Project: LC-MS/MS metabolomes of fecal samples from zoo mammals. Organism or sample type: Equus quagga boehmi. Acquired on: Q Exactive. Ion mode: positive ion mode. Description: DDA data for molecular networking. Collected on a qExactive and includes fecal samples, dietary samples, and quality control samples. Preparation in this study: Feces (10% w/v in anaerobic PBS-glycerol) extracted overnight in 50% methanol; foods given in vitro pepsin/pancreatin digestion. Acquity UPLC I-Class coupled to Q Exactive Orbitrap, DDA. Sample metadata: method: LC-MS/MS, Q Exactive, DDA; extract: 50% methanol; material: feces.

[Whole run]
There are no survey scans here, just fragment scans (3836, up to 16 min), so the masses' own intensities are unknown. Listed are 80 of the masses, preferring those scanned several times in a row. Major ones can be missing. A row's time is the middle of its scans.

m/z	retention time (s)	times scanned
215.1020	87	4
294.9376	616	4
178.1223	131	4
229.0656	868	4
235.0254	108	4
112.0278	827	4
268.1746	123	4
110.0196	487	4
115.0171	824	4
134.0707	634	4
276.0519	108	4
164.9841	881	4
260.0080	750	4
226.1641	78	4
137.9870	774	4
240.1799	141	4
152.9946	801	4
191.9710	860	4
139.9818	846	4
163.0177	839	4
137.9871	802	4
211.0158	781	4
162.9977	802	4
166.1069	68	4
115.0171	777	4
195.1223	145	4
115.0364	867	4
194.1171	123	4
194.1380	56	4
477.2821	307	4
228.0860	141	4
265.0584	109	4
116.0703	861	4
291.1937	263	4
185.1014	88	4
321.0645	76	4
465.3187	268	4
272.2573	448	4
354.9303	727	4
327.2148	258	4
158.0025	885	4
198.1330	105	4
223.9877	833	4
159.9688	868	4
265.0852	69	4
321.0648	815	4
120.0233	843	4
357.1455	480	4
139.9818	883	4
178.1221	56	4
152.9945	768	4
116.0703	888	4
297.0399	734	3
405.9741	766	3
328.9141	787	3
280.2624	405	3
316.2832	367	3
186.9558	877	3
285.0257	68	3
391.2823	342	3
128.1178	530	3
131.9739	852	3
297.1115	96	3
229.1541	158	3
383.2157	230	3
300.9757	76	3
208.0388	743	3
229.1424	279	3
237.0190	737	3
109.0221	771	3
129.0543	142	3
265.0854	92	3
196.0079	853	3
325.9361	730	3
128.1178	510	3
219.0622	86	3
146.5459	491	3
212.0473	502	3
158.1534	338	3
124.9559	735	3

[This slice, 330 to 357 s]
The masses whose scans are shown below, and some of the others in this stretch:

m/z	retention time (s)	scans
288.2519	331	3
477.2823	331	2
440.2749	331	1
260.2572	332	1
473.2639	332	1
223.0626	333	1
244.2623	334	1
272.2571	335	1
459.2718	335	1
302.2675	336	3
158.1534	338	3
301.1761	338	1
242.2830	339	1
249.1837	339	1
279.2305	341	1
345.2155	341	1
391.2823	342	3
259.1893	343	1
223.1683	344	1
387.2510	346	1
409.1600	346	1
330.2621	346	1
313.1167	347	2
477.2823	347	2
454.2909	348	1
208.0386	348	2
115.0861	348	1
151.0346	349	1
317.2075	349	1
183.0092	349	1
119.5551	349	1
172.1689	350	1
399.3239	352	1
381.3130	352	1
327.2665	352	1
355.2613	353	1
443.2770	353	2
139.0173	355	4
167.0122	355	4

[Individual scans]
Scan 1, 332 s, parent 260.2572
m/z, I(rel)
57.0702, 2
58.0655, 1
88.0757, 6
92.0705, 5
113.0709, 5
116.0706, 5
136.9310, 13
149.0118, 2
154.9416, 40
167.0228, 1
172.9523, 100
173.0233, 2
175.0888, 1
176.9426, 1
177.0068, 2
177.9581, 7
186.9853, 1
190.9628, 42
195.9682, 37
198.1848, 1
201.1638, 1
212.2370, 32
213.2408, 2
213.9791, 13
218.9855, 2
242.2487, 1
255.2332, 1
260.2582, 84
Ion formula probably C15H34NO2+. Much of the strong signal is not assigned to this ion.

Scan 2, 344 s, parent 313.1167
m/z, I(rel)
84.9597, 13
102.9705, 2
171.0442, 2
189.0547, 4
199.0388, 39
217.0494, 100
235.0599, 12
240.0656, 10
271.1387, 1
Formula candidates: C17H17N2O4+ 0.83. If right, neutral C17H16N2O4, [M+H]+.

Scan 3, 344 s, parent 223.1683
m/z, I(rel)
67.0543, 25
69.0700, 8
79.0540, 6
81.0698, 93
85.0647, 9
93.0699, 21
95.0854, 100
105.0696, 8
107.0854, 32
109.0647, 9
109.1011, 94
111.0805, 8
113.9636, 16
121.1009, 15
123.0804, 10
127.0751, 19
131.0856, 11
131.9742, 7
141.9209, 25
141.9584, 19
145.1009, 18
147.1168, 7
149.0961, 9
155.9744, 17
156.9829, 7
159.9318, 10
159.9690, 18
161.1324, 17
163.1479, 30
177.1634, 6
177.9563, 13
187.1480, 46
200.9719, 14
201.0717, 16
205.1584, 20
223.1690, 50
Neutral losses: H2O to 205.1584, 2 H2O to 187.1480, C2H4O2 to 163.1479. Likely formula C14H22O2 ([M+H]+, ion C14H23O2+).

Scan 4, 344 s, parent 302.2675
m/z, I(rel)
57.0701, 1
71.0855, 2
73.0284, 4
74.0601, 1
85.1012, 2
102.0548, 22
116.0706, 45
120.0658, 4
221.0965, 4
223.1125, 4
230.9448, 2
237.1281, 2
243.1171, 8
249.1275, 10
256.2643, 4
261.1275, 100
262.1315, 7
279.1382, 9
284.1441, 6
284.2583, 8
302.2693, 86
Ion formula C17H36NO3+; adduct and structure open.

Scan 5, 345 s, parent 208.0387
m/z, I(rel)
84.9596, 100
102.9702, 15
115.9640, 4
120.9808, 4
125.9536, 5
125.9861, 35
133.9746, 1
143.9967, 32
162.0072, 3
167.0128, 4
Probably not a sample metabolite as such: calcium adduct ion, CaC7H10N3O2+.

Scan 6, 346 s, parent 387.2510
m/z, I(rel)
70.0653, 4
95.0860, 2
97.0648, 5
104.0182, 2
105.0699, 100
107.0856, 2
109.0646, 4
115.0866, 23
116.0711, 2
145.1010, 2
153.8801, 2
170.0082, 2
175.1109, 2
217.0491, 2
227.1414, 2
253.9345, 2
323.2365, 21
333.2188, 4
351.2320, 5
Neutral losses: CH2O2 + H2O to 323.2365. Likely formula C24H34O4 ([M+H]+, ion C24H35O4+). Likely class: Steroids and steroid derivatives.
Chance of each structure for C24H34O4 [M+H]+: 3,12-Dioxochol-4-en-24-oic Acid, CC(CCC(=O)O)C1CCC2C3CCC4=CC(=O)CCC4(C)C3CC(=O)C12C, p=37%; CC12CCC(=O)C=C1CCC1C2CCC2(C)C1C1CCC1C2(O)CCC(=O)O, p=5%; something else, p=58%

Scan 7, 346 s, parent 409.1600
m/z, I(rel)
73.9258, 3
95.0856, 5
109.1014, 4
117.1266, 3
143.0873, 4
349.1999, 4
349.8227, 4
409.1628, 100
Ion formula probably C22H26NaO6+.

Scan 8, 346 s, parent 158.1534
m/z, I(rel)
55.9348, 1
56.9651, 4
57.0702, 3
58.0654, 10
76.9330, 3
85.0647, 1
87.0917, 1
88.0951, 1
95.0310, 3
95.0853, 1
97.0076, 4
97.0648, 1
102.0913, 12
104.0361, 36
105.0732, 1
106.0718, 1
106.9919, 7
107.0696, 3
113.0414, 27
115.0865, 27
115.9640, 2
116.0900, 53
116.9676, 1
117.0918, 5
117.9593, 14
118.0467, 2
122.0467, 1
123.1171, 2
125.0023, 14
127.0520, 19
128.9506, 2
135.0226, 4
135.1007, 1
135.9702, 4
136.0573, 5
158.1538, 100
Neutral losses: C4H8 to 102.0913. Ion formula probably C9H20NO+. Much of the strong signal is not assigned to this ion.

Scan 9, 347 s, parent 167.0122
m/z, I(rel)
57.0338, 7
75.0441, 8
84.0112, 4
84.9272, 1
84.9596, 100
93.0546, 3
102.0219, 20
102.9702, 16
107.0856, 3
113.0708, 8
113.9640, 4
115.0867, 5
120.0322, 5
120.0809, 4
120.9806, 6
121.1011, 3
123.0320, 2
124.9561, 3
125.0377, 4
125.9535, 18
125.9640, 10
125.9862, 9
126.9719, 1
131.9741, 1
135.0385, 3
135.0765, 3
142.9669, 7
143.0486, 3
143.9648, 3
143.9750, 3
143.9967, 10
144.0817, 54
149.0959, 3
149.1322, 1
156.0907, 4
Probably not a sample metabolite as such: calcium adduct ion, CaC5H7N2O2+.

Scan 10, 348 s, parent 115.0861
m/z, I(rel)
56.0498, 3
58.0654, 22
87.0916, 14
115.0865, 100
Neutral losses: CO to 87.0916. Likely formula C5H10N2O ([M+H]+, ion C5H11N2O+).
Chance of each structure for C5H10N2O [M+H]+: 1,3-Dimethyl-2-imidazolidinone, CN1CCN(C)C1=O, p=34%; 1-methylpiperazin-2-one, CN1CCNCC1=O, p=7%; something else, p=59%

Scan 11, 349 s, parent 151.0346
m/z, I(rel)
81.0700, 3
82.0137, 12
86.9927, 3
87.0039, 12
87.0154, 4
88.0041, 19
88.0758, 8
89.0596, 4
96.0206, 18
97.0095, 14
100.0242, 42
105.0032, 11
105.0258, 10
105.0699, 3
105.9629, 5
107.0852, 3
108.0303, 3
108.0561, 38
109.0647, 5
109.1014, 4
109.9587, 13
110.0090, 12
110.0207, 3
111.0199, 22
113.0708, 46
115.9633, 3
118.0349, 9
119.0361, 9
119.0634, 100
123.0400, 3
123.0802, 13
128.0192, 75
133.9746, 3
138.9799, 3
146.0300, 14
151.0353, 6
Unassigned.

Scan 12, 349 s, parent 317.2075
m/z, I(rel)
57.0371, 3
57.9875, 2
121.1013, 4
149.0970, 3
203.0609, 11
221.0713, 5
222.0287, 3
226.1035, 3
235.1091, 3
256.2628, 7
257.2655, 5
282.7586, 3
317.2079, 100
Ion formula C18H30NaO3+; adduct and structure open. This ion alone may not settle the call.

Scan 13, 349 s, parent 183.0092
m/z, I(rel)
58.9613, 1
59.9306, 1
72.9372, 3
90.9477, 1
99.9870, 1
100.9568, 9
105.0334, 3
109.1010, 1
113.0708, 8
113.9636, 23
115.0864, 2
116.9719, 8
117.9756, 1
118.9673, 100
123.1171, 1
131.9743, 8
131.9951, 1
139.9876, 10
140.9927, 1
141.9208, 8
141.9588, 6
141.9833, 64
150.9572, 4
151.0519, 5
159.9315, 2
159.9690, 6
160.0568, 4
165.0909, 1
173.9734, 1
Reads as inorganic or metal-containing ion.

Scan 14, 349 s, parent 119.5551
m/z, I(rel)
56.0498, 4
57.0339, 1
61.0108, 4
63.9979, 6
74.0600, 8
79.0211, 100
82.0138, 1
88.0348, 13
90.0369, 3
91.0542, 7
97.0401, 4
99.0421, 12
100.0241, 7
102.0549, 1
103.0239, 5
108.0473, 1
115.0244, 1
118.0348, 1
Not annotated.

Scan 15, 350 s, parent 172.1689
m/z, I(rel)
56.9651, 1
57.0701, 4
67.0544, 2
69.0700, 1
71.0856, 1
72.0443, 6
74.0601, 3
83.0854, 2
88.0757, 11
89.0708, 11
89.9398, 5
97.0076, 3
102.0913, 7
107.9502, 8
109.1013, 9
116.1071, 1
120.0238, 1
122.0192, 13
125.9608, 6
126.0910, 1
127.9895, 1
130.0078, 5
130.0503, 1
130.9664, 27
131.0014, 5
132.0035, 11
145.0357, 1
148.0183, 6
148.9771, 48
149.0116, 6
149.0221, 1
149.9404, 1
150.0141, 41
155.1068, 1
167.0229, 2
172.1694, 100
Likely formula C10H21NO ([M+H]+, ion C10H22NO+). Much of the strong signal is not assigned to this ion.

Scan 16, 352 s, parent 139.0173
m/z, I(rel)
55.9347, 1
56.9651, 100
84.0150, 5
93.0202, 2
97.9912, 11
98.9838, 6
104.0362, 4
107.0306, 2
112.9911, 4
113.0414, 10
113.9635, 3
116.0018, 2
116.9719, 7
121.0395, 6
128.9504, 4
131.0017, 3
Probably not a sample metabolite as such: calcium adduct ion, CaC4H7N2O+.

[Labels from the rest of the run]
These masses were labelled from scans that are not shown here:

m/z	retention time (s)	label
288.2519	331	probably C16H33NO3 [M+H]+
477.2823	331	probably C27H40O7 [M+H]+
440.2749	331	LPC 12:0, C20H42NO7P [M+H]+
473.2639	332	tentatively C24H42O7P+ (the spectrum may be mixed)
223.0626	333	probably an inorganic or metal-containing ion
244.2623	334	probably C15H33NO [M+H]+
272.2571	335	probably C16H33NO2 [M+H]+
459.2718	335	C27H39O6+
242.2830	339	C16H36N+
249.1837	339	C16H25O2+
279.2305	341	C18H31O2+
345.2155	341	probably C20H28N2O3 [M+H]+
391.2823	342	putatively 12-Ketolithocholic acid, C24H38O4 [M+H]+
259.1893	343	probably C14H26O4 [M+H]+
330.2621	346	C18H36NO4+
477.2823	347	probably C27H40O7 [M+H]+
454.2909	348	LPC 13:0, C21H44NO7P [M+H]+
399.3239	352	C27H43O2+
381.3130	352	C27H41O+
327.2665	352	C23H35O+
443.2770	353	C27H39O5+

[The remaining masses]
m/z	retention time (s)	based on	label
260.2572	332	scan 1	tentatively C15H34NO2+ (the spectrum may be mixed)
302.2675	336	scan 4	probably C17H36NO3+
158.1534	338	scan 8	tentatively C9H20NO+ (the spectrum may be mixed)
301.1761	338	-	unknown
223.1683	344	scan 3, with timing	probably [M+H-2H2O]+ of the molecule that gives 259.1893 (C14H26O4)
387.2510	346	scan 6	probably C24H34O4 [M+H]+
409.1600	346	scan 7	tentatively C22H26NaO6+
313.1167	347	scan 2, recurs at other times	unknown (perhaps background, or a peak's tail)
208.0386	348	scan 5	probably a calcium adduct ion
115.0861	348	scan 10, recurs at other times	probably C5H10N2O [M+H]+ (perhaps background, or a peak's tail)
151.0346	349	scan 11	unknown
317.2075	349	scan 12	probably C18H30NaO3+
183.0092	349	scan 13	probably an inorganic or metal-containing ion
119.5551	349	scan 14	unknown
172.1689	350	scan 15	probably C10H21NO [M+H]+ (the spectrum may be mixed)
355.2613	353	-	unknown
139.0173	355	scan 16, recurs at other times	probably a calcium adduct ion (perhaps background, or a peak's tail)
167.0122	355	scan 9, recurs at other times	probably a calcium adduct ion (perhaps background, or a peak's tail)

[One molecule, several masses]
- At 343 s, 2 masses probably come from one molecule, C14H26O4: 259.1893 [M+H]+ and 223.1683 [M+H-2H2O]+.